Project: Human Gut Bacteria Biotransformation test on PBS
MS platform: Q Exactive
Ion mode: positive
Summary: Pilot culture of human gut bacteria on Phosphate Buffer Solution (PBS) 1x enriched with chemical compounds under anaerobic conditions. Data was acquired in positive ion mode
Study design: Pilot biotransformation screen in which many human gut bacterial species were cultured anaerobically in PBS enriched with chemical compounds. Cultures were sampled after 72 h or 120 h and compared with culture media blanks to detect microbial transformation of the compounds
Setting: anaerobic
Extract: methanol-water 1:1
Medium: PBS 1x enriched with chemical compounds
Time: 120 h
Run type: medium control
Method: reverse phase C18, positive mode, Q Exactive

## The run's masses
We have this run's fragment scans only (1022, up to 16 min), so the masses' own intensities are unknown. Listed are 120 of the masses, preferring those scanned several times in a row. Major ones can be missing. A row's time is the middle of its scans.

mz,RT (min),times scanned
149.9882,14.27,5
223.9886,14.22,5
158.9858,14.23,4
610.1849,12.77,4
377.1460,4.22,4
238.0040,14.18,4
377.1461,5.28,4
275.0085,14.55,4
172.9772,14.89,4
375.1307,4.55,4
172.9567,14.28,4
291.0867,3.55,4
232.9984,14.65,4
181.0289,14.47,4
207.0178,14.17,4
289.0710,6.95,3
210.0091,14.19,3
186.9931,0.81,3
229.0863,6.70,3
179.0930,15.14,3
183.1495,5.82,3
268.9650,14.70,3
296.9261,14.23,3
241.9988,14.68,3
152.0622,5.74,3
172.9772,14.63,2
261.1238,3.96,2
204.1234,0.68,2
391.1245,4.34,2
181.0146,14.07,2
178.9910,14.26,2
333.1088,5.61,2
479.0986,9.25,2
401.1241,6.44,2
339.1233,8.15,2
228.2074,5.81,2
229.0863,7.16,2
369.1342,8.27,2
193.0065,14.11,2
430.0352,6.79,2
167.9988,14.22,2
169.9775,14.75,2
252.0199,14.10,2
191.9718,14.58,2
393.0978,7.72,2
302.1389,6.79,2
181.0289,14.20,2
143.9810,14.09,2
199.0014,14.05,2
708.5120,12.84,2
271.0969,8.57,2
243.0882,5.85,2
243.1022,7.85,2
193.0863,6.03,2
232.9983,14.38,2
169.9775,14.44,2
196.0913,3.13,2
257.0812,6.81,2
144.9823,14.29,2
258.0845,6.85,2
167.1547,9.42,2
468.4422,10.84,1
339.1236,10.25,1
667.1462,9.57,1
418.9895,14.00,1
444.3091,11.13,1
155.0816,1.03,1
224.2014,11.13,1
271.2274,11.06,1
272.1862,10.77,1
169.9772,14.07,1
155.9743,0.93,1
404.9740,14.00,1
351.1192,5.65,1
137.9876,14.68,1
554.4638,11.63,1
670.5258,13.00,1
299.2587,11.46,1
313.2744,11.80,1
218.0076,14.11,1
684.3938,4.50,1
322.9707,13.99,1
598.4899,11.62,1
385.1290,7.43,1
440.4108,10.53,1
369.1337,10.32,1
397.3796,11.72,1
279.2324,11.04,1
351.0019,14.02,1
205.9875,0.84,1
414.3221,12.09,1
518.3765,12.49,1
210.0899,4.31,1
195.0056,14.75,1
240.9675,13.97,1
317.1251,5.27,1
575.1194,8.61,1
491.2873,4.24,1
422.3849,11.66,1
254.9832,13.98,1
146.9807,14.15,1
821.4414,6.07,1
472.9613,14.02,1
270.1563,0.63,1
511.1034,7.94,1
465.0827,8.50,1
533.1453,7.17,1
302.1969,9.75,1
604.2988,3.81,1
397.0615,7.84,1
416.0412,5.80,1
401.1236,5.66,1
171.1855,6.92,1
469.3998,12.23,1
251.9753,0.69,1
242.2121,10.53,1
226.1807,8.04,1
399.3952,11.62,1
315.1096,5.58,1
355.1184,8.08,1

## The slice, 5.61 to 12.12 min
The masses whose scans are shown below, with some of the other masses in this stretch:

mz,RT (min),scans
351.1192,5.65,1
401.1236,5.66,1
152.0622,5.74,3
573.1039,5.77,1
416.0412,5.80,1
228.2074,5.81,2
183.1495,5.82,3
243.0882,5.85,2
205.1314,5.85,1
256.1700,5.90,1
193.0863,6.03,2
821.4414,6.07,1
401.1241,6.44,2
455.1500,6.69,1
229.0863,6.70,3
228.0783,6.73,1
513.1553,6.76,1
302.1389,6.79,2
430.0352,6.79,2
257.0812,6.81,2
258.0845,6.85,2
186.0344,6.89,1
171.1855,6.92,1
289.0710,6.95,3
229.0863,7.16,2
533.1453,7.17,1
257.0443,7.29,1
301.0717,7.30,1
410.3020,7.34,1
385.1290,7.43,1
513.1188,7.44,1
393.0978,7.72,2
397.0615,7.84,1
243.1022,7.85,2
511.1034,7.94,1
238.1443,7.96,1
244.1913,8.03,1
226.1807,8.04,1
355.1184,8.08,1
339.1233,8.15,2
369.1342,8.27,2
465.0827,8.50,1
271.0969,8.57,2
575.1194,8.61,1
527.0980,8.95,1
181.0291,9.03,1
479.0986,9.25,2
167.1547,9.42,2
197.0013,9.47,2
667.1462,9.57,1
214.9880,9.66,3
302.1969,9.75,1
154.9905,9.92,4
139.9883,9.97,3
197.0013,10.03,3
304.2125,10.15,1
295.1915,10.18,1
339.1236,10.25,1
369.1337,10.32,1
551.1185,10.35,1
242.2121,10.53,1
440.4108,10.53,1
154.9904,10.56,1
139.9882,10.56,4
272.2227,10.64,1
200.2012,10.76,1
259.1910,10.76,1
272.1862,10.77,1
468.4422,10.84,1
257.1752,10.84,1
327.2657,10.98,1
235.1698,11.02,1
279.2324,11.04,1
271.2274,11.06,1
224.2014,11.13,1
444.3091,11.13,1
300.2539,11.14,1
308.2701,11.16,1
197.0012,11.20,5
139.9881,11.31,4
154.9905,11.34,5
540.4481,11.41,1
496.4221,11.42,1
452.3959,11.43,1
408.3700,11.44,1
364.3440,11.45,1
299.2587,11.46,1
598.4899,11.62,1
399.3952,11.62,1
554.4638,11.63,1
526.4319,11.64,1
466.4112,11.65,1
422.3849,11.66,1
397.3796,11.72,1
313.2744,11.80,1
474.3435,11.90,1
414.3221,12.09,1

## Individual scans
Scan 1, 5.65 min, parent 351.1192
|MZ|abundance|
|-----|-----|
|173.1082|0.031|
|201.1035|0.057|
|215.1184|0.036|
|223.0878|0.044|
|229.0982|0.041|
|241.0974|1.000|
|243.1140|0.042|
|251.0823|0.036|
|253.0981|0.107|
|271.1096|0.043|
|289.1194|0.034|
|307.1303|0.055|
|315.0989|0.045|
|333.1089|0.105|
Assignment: Likely formula C16H18N2O7 ([M+H]+, ion C16H19N2O7+).
Fragment ions: 201.1035: C12H13N2O+ | 223.0878: C14H11N2O+ | 229.0982: C13H13N2O2+ | 241.0974: C14H13N2O2+ | 243.1140: C14H15N2O2+ | 253.0981: C15H13N2O2+ | 315.0989: C16H15N2O5+ | 333.1089: C16H17N2O6+

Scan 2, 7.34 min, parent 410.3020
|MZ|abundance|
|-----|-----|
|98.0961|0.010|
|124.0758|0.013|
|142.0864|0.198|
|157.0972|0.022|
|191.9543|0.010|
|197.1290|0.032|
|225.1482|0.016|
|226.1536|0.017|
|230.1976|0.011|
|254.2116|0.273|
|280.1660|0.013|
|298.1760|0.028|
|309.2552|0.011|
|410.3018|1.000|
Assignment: Likely formula C22H39N3O4 ([M+H]+, ion C22H40N3O4+).
Fragment ions: 124.0758: C7H10NO+ | 142.0864: C7H12NO2+ | 157.0972: C7H13N2O2+ | 197.1290: C10H17N2O2+ | 225.1482: C13H21O3+ | 254.2116: C15H28NO2+ | 280.1660: C14H22N3O3+ | 298.1760: C14H24N3O4+ | 410.3018: precursor

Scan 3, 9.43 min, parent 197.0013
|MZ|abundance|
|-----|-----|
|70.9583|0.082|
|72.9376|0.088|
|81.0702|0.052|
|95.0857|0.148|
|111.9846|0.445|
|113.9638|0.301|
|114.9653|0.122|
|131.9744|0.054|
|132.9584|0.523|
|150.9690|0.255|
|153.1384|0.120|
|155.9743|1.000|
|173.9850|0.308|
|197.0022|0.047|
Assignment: Likely inorganic or metal-containing ion.

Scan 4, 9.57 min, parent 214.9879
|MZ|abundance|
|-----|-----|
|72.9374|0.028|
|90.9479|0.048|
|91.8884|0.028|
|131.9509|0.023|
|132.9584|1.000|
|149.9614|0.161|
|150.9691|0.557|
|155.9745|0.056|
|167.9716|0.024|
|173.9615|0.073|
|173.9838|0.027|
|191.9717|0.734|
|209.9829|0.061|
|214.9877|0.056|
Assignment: Likely inorganic or metal-containing ion.

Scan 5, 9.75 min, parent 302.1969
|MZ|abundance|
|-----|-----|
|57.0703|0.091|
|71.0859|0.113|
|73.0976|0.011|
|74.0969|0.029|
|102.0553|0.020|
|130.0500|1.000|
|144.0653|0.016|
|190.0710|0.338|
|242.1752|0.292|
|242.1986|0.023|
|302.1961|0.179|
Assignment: Likely formula C15H27NO5 ([M+H]+, ion C15H28NO5+).
Fragment ions: 57.0703: C4H9+ | 71.0859: C5H11+ | 130.0500: C5H8NO3+ | 190.0710: C7H12NO5+ | 242.1752: C13H24NO3+ | 302.1961: precursor

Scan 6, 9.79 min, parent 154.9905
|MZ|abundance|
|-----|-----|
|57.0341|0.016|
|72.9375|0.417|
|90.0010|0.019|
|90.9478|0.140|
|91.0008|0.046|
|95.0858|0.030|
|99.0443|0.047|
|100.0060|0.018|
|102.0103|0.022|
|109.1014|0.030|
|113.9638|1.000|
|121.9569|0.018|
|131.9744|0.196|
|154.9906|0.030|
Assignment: Likely inorganic or metal-containing ion.

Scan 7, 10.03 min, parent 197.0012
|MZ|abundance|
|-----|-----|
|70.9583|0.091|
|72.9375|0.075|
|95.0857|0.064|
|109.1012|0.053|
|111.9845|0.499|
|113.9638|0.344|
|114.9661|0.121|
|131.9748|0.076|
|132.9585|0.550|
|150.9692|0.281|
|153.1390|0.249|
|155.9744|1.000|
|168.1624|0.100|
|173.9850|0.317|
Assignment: Likely inorganic or metal-containing ion.

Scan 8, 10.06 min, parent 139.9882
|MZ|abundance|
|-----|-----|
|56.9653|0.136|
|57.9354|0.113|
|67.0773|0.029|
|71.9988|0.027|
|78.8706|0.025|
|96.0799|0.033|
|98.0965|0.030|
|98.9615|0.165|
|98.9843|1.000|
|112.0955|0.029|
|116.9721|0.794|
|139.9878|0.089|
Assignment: Likely inorganic or metal-containing ion.

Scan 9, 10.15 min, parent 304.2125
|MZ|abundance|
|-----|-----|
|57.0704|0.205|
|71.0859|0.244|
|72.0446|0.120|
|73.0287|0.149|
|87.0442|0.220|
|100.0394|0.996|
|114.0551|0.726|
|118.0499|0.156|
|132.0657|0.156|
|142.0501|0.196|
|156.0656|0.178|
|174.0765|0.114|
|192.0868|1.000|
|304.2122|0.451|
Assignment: The ion is C15H30NO5+.
Fragment ions: 57.0704: C4H9+ | 71.0859: C5H11+ | 72.0446: C3H6NO+ | 73.0287: C3H5O2+ | 87.0442: C4H7O2+ | 100.0394: C4H6NO2+ | 114.0551: C5H8NO2+ | 118.0499: C4H8NO3+ | 132.0657: C5H10NO3+ | 142.0501: C6H8NO3+ | 156.0656: C7H10NO3+ | 174.0765: C7H12NO4+ | 192.0868: C7H14NO5+ | 304.2122: precursor

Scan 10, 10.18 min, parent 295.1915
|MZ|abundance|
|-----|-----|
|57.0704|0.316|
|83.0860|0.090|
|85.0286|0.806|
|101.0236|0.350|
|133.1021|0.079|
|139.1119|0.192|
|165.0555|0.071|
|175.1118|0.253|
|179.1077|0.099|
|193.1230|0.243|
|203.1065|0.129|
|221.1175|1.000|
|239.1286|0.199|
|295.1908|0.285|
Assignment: Likely formula C17H26O4 ([M+H]+, ion C17H27O4+).
Fragment ions: 57.0704: C4H9+ | 83.0860: C6H11+ | 85.0286: C4H5O2+ | 101.0236: C4H5O3+ | 133.1021: C10H13+ | 139.1119: C9H15O+ | 165.0555: C9H9O3+ | 175.1118: C12H15O+ | 179.1077: C11H15O2+ | 193.1230: C12H17O2+ | 221.1175: C13H17O3+ | 239.1286: C13H19O4+ | 295.1908: precursor

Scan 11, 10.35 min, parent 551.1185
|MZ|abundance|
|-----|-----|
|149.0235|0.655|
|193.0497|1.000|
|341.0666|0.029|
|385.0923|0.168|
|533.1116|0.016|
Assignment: [M+H]+ of C28H22O12, probably O=C(O)c1ccc(C(=O)OCCOC(=O)c2ccc(C(=O)OCCOC(=O)c3ccc(C(=O)O)cc3)cc2)cc1.
Fragment ions: 149.0235: C8H5O3+ | 193.0497: C10H9O4+ | 385.0923: C20H17O8+
Chance of each structure for C28H22O12 [M+H]+: O=C(O)c1ccc(C(=O)OCCOC(=O)c2ccc(C(=O)OCCOC(=O)c3ccc(C(=O)O)cc3)cc2)cc1 (74%) | something else (26%)

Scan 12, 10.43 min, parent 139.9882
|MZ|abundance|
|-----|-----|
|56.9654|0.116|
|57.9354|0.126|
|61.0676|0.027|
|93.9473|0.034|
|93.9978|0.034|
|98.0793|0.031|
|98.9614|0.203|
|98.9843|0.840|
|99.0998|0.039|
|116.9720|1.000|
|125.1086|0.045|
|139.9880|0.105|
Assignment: Likely inorganic or metal-containing ion.

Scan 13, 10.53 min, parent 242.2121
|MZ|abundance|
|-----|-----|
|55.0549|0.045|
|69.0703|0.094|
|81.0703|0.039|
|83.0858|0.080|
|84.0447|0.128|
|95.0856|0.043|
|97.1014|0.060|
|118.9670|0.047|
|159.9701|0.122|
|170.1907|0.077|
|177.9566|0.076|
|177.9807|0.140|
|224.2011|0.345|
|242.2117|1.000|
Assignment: The ion is C14H28NO2+.
Fragment ions: 55.0549: C4H7+ | 69.0703: C5H9+ | 81.0703: C6H9+ | 83.0858: C6H11+ | 84.0447: C4H6NO+ | 95.0856: C7H11+ | 97.1014: C7H13+ | 170.1907: C11H24N+ | 224.2011: C14H26NO+ | 242.2117: precursor

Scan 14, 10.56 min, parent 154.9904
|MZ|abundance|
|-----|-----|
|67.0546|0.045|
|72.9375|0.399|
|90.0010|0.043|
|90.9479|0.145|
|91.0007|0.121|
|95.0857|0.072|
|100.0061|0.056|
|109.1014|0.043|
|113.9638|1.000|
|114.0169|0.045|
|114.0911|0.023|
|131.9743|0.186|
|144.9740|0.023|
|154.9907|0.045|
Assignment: Likely inorganic or metal-containing ion.

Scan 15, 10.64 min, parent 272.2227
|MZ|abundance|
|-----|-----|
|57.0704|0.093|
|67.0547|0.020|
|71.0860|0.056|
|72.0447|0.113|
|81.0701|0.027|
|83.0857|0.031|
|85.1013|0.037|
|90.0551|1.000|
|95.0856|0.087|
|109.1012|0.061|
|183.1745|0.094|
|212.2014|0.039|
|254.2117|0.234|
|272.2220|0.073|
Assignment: [M+H]+ of C15H29NO3; probably 2-(dodecanoylamino)propanoic acid, CCCCCCCCCCCC(=O)NC(C)C(=O)O or a near isomer. Likely class: Carboxylic acids and derivatives.
Fragment ions: 57.0704: C4H9+ | 71.0860: C5H11+ | 72.0447: C3H6NO+ | 90.0551: C3H8NO2+ | 95.0856: C7H11+ | 109.1012: C8H13+ | 183.1745: C12H23O+ | 254.2117: C15H28NO2+ | 272.2220: precursor
Chance of each structure for C15H29NO3 [M+H]+: 2-(dodecanoylamino)propanoic acid, CCCCCCCCCCCC(=O)NC(C)C(=O)O (39%) | N-Dodecanoyl-N-methylglycine, CCCCCCCCCCCC(=O)N(C)CC(=O)O (17%) | something else (44%)

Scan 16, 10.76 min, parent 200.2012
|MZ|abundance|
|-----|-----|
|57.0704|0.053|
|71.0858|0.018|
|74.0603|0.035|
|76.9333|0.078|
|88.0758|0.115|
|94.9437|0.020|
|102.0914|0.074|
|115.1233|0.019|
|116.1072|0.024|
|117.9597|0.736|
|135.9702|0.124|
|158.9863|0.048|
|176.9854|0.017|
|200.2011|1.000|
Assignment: Likely formula C12H25NO ([M+H]+, ion C12H26NO+).

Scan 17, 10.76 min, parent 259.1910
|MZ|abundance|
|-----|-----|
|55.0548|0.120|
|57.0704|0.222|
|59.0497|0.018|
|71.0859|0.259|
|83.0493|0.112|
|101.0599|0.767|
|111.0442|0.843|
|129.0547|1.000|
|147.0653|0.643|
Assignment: [M+H]+ of C14H26O4; probably Mono(2-ethylhexyl) adipate, CCCCC(CC)COC(=O)CCCCC(=O)O or a near isomer.
Fragment ions: 55.0548: C4H7+ | 57.0704: C4H9+ | 71.0859: C5H11+ | 83.0493: C5H7O+ | 101.0599: C5H9O2+ | 111.0442: C6H7O2+ | 129.0547: C6H9O3+ | 147.0653: C6H11O4+
Chance of each structure for C14H26O4 [M+H]+: Mono(2-ethylhexyl) adipate, CCCCC(CC)COC(=O)CCCCC(=O)O (40%) | Diisobutyl adipate, CC(C)COC(=O)CCCCC(=O)OCC(C)C (4%) | something else (56%)

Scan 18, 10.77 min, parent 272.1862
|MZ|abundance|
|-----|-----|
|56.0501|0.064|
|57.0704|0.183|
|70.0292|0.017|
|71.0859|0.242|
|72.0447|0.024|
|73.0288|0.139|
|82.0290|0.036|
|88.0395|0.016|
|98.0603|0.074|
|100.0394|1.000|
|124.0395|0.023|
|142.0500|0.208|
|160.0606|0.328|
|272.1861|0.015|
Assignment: Likely formula C14H25NO4 ([M+H]+, ion C14H26NO4+).
Fragment ions: 56.0501: C3H6N+ | 57.0704: C4H9+ | 71.0859: C5H11+ | 73.0288: C3H5O2+ | 98.0603: C5H8NO+ | 100.0394: C4H6NO2+ | 142.0500: C6H8NO3+ | 160.0606: C6H10NO4+ | 272.1861: precursor

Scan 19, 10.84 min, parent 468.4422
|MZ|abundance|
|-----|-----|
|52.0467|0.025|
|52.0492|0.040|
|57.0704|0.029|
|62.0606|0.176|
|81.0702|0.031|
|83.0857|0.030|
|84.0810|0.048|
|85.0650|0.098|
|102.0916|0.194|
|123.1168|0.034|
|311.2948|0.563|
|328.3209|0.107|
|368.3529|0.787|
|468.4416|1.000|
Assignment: [M+H]+ of C29H57NO3; probably CCCCCCCCCCCCCCCCCC(=O)OCCN1C(C)(C)CC(O)CC1(C)C or a near isomer.
Fragment ions: 62.0606: C2H8NO+ | 84.0810: C5H10N+ | 85.0650: C5H9O+ | 102.0916: C5H12NO+ | 123.1168: C9H15+ | 311.2948: C20H39O2+ | 328.3209: C20H42NO2+ | 368.3529: C23H46NO2+ | 468.4416: precursor

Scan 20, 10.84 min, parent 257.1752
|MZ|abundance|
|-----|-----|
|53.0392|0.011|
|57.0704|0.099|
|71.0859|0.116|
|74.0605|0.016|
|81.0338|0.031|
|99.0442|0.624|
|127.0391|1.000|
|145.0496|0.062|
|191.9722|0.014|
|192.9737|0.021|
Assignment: Likely formula C14H24O4 ([M+H]+, ion C14H25O4+).
Fragment ions: 57.0704: C4H9+ | 71.0859: C5H11+ | 99.0442: C5H7O2+ | 127.0391: C6H7O3+ | 145.0496: C6H9O4+

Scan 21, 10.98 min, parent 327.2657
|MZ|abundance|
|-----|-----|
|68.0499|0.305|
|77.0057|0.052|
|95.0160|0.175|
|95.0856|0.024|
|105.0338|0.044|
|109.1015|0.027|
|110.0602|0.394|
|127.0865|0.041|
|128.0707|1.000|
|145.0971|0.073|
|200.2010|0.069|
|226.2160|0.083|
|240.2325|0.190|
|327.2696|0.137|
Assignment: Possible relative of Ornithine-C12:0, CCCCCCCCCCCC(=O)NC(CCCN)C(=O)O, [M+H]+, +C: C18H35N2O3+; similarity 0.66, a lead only. Formula candidates: C18H35N2O3+ 0.22.

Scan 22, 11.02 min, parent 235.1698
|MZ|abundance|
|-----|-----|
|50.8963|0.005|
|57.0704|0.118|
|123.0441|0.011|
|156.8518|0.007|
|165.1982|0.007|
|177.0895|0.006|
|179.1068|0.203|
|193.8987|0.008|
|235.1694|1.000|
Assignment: [M+H]+ of C15H22O2, probably 3,5-Ditert-butyl-4-hydroxybenzaldehyde, CC(C)(C)c1cc(C=O)cc(C(C)(C)C)c1O.
Fragment ions: 57.0704: C4H9+ | 123.0441: C7H7O2+ | 179.1068: C11H15O2+ | 235.1694: precursor
Chance of each structure for C15H22O2 [M+H]+: 3,5-Ditert-butyl-4-hydroxybenzaldehyde, CC(C)(C)c1cc(C=O)cc(C(C)(C)C)c1O (88%) | 3,5-Di-tert-butylsalicylaldehyde, CC(C)(C)c1cc(C=O)c(O)c(C(C)(C)C)c1 (6%) | something else (6%)

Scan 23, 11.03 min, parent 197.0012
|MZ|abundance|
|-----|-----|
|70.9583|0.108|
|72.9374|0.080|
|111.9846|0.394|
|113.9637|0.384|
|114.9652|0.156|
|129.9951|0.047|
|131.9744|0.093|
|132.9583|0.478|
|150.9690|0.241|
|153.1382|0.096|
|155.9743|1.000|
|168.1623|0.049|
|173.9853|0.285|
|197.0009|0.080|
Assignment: Likely inorganic or metal-containing ion.

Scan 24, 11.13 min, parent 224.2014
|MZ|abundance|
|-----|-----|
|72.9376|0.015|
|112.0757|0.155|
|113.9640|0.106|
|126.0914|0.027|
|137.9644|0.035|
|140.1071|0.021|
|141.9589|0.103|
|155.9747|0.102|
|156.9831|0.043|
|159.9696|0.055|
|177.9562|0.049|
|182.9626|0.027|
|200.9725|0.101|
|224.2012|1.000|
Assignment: Ion formula probably C14H26NO+.

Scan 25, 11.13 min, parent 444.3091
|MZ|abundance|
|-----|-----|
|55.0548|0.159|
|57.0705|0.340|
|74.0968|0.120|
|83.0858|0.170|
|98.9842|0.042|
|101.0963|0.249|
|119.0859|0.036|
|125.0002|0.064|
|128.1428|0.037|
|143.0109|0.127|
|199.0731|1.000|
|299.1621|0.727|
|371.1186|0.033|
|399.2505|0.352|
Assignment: Likely formula C20H43O7P ([M+NH4]+, ion C20H47NO7P+).
Fragment ions: 55.0548: C4H7+ | 57.0705: C4H9+ | 83.0858: C6H11+ | 98.9842: H4O4P+ | 101.0963: C6H13O+ | 125.0002: C2H6O4P+ | 143.0109: C2H8O5P+ | 199.0731: C6H16O5P+ | 299.1621: C12H28O6P+ | 399.2505: C18H40O7P+

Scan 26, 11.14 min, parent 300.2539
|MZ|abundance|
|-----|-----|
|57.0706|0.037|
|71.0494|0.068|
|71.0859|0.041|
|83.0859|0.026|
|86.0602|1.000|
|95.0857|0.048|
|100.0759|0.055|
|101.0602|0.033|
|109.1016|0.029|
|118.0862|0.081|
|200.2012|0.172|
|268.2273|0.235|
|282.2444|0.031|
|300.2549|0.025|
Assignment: Likely formula C17H33NO3 ([M+H]+, ion C17H34NO3+).
Fragment ions: 71.0494: C4H7O+ | 71.0859: C5H11+ | 86.0602: C4H8NO+ | 95.0857: C7H11+ | 100.0759: C5H10NO+ | 118.0862: C5H12NO2+ | 200.2012: C12H26NO+ | 268.2273: C16H30NO2+ | 300.2549: precursor

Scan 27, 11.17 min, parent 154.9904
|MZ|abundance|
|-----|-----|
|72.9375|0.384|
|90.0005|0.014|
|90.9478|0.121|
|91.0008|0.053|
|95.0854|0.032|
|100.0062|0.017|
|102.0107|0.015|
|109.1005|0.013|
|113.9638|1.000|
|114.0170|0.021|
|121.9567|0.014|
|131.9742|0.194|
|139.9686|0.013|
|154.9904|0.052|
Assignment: Likely inorganic or metal-containing ion.

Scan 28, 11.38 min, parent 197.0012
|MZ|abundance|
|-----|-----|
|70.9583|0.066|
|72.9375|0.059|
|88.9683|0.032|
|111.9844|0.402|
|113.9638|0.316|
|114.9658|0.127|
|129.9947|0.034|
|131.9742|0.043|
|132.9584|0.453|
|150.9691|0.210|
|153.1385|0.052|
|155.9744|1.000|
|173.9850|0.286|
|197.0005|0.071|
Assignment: Likely inorganic or metal-containing ion.

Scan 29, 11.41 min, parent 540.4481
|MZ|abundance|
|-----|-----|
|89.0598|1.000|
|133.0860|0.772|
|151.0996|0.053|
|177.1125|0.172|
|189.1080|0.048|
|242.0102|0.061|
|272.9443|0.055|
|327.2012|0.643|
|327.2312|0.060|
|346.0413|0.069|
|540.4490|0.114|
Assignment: Tentatively CCCCCCCCCCCCCCOCCOCCOCCOCCOCCOCCOCCO or a related isomer (C28H58O8, [M+NH4]+).
Fragment ions: 327.2012: C14H31O8+ | 540.4490: precursor

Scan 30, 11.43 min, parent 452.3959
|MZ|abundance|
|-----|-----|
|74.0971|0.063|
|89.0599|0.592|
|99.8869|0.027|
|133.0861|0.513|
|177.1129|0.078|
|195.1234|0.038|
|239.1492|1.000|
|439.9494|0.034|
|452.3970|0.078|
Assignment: [M+NH4]+ of C24H50O6; probably CCCCCCCCCCCCCCOCCOCCOCCOCCOCCO or a near isomer.
Fragment ions: 239.1492: C10H23O6+ | 452.3970: precursor

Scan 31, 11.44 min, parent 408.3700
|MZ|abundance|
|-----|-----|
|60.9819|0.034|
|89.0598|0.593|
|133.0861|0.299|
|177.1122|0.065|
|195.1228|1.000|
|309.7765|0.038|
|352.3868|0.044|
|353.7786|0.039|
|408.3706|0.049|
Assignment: Likely formula C22H46O5 ([M+NH4]+, ion C22H50NO5+).
Fragment ions: 195.1228: C8H19O5+ | 408.3706: precursor
Chance of each structure for C22H46O5 [M+NH4]+: 2-[2-[2-(2-tetradecoxyethoxy)ethoxy]ethoxy]ethanol, CCCCCCCCCCCCCCOCCOCCOCCOCCO (30%) | CCCCCCCCCCCCC(C)OCCOCCOCCOCCO (in silico) (3%) | something else (67%)

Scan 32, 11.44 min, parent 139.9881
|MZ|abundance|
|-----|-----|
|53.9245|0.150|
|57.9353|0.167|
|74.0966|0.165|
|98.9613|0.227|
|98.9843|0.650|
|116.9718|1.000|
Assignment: Likely inorganic or metal-containing ion.

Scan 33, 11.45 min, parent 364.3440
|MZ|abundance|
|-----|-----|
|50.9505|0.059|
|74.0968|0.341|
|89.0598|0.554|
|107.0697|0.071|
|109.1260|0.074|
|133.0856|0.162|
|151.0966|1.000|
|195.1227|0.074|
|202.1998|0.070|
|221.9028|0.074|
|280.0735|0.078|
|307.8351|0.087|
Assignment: Ion formula probably C20H46NO4+.
Fragment ions: 107.0697: C4H11O3+ | 151.0966: C6H15O4+

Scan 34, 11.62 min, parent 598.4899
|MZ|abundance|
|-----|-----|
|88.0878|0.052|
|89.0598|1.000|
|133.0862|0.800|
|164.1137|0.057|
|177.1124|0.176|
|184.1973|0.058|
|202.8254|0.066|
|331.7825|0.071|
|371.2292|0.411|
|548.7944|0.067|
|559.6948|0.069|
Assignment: Likely formula C31H64O9 ([M+NH4]+, ion C31H68NO9+).
Fragment ions: 371.2292: C16H35O9+
Chance of each structure for C31H64O9 [M+NH4]+: CCCCCCCCCCCCCCCOCCOCCOCCOCCOCCOCCOCCOCCO (26%) | CCCCCCCCCCCCCC(C)OCCOCCOCCOCCOCCOCCOCCOCCO (in silico) (5%) | CC(C)CCCC(C)CCCC(C)CCOCCOCCOCCOCCOCCOCCOCCOCCO (4%) | something else (65%)

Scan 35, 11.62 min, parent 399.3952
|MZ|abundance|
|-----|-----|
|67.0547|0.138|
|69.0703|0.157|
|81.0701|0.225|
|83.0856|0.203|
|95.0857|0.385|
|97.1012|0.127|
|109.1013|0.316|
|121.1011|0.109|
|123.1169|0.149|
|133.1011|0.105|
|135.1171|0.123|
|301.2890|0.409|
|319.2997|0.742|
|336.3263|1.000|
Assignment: Formula candidates: C24H51N2O2+ 0.56. If right, neutral C24H50N2O2, [M+H]+. If C24H51N2O2+: assigned product ions: 336.3263 C22H42NO+, 135.1171 C10H15+, 133.1011 C10H13+, 123.1169 C9H15+, 121.1011 C9H13+, 109.1013 C8H13+, 97.1012 C7H13+, 95.0857 C7H11+, 83.0856 C6H11+, 81.0701 C6H9+, 69.0703 C5H9+, 67.0547 C5H7+.

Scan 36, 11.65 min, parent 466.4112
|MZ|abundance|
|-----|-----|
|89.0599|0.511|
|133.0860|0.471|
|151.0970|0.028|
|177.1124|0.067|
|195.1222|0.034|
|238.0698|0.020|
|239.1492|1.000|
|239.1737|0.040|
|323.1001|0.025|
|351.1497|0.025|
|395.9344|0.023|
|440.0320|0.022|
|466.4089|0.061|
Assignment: Likely formula C25H52O6 ([M+NH4]+, ion C25H56NO6+).
Fragment ions: 239.1492: C10H23O6+ | 466.4089: precursor
Chance of each structure for C25H52O6 [M+NH4]+: CCCCCCCCCCCCCCCOCCOCCOCCOCCOCCO (29%) | CCCCCCCCCCCCCC(C)OCCOCCOCCOCCOCCO (in silico) (6%) | something else (65%)

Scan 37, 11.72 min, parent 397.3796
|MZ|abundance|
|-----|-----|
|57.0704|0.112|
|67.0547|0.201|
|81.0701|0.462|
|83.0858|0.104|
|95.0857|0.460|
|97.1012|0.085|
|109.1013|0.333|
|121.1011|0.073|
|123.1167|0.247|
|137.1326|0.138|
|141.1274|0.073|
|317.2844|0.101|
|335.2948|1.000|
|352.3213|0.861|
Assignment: Formula candidates: C24H49N2O2+ 0.37. Mass differences fit C2H7N to 352.3213.

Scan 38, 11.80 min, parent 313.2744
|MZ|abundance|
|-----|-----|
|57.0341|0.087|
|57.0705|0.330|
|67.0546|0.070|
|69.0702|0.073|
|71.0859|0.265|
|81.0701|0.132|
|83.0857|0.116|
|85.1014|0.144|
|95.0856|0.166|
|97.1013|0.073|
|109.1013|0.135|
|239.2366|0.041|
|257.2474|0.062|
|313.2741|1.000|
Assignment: The ion is C19H37O3+.
Fragment ions: 57.0341: C3H5O+ | 57.0705: C4H9+ | 67.0546: C5H7+ | 69.0702: C5H9+ | 71.0859: C5H11+ | 81.0701: C6H9+ | 83.0857: C6H11+ | 85.1014: C6H13+ | 95.0856: C7H11+ | 97.1013: C7H13+ | 109.1013: C8H13+ | 239.2366: C16H31O+ | 257.2474: C16H33O2+ | 313.2741: precursor

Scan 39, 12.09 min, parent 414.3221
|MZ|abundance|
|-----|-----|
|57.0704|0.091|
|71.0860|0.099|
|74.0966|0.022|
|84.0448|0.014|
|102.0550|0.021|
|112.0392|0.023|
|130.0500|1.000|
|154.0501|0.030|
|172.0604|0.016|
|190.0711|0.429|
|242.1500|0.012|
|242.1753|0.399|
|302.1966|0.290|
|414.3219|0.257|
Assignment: Likely formula C23H43NO5 ([M+H]+, ion C23H44NO5+).
Fragment ions: 57.0704: C4H9+ | 71.0860: C5H11+ | 130.0500: C5H8NO3+ | 190.0711: C7H12NO5+ | 242.1753: C13H24NO3+ | 302.1966: C15H28NO5+ | 414.3219: precursor

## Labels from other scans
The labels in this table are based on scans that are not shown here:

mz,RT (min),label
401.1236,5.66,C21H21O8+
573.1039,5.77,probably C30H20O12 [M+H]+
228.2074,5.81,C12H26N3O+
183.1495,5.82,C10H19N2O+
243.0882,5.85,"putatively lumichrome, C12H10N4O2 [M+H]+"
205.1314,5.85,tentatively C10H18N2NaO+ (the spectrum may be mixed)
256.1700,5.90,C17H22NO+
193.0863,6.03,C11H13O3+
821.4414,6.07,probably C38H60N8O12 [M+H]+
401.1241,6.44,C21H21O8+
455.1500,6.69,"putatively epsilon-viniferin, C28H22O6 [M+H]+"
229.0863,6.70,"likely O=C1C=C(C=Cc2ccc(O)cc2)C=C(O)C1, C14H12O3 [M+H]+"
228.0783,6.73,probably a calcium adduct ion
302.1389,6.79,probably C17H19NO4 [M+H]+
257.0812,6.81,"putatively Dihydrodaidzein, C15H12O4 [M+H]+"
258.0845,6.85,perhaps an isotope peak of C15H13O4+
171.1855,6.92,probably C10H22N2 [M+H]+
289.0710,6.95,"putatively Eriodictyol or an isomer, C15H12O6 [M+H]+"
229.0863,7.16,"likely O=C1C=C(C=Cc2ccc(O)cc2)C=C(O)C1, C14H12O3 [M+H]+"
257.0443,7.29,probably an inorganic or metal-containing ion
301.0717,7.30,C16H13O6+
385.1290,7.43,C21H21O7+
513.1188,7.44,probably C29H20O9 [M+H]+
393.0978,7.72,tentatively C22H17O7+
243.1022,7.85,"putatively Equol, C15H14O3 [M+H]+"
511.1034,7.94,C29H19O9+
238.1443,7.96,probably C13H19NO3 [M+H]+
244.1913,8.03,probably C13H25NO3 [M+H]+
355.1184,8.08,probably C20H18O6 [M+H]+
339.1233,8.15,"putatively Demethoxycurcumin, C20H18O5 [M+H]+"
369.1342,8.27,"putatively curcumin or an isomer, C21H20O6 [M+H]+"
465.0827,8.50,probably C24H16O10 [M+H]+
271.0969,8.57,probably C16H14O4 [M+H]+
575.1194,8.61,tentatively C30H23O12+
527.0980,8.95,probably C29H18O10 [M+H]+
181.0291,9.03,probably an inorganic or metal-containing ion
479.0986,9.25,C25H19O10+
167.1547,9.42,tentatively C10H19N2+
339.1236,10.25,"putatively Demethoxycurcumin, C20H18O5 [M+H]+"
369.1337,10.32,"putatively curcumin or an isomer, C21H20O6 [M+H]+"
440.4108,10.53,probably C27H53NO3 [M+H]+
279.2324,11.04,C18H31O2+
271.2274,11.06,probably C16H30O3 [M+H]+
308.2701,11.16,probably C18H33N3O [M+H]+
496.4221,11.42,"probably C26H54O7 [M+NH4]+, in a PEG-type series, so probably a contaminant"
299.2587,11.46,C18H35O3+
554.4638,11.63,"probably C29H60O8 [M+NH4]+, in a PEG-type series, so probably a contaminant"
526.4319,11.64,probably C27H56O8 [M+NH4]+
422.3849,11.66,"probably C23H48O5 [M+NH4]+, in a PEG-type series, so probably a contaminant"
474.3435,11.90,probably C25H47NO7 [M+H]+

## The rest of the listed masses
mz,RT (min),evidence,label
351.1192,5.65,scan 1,probably C16H18N2O7 [M+H]+
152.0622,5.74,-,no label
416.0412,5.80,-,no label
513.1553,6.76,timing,probably [2M+H]+ of the molecule that gives 257.0812 (putatively Dihydrodaidzein)
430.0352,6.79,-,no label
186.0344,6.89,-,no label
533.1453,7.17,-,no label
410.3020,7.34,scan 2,probably C22H39N3O4 [M+H]+
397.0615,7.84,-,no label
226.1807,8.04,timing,probably [M+H-H2O]+ of the molecule that gives 244.1913 (C13H25NO3)
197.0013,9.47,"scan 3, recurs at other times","probably an inorganic or metal-containing ion (perhaps background, or a peak's tail)"
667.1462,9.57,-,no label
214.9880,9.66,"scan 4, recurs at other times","probably an inorganic or metal-containing ion (perhaps background, or a peak's tail)"
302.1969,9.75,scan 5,probably C15H27NO5 [M+H]+
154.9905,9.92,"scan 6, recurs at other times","probably an inorganic or metal-containing ion (perhaps background, or a peak's tail)"
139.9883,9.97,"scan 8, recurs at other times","probably an inorganic or metal-containing ion (perhaps background, or a peak's tail)"
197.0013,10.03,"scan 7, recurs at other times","probably an inorganic or metal-containing ion (perhaps background, or a peak's tail)"
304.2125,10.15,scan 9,C15H30NO5+
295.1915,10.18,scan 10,probably C17H26O4 [M+H]+
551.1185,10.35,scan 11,"likely O=C(O)c1ccc(C(=O)OCCOC(=O)c2ccc(C(=O)OCCOC(=O)c3ccc(C(=O)O)cc3)cc2)cc1, C28H22O12 [M+H]+, usually a lab contaminant"
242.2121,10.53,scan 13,C14H28NO2+
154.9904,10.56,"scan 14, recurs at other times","probably an inorganic or metal-containing ion (perhaps background, or a peak's tail)"
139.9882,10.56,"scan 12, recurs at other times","probably an inorganic or metal-containing ion (perhaps background, or a peak's tail)"
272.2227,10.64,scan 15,"likely 2-(dodecanoylamino)propanoic acid or an isomer, C15H29NO3 [M+H]+"
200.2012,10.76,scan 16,probably C12H25NO [M+H]+
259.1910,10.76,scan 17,"likely Mono(2-ethylhexyl) adipate or an isomer, C14H26O4 [M+H]+, usually a lab contaminant"
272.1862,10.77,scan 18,probably C14H25NO4 [M+H]+
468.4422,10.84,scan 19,"likely CCCCCCCCCCCCCCCCCC(=O)OCCN1C(C)(C)CC(O)CC1(C)C or an isomer, C29H57NO3 [M+H]+, usually a lab contaminant"
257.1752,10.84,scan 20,probably C14H24O4 [M+H]+
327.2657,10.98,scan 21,no label
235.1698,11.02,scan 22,"likely 3,5-Ditert-butyl-4-hydroxybenzaldehyde, C15H22O2 [M+H]+, usually a lab contaminant"
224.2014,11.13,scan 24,tentatively C14H26NO+
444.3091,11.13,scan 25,probably C20H43O7P [M+NH4]+
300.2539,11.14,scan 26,probably C17H33NO3 [M+H]+
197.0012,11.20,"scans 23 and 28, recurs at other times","probably an inorganic or metal-containing ion (perhaps background, or a peak's tail)"
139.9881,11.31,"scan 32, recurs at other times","probably an inorganic or metal-containing ion (perhaps background, or a peak's tail)"
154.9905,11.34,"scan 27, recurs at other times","probably an inorganic or metal-containing ion (perhaps background, or a peak's tail)"
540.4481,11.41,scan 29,"tentatively CCCCCCCCCCCCCCOCCOCCOCCOCCOCCOCCOCCO or an isomer, C28H58O8 [M+NH4]+, usually a lab contaminant"
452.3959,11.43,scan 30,"likely CCCCCCCCCCCCCCOCCOCCOCCOCCOCCO or an isomer, C24H50O6 [M+NH4]+, usually a lab contaminant"
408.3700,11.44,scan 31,"probably C22H46O5 [M+NH4]+, in a PEG-type series, so probably a contaminant"
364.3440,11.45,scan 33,"tentatively C20H46NO4+, in a PEG-type series, so probably a contaminant"
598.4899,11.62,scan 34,"probably C31H64O9 [M+NH4]+, in a PEG-type series, so probably a contaminant"
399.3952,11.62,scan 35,no label
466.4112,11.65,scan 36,"probably C25H52O6 [M+NH4]+, in a PEG-type series, so probably a contaminant"
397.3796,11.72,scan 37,no label
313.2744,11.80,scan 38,C19H37O3+
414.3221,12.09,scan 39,probably C23H43NO5 [M+H]+

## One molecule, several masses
- At 6.81 min, 2 masses probably come from one molecule, putatively Dihydrodaidzein (C15H12O4): 257.0812 [M+H]+ and 513.1553 [2M+H]+.
- At 8.03 min, 2 masses probably come from one molecule, C13H25NO3: 244.1913 [M+H]+ and 226.1807 [M+H-H2O]+.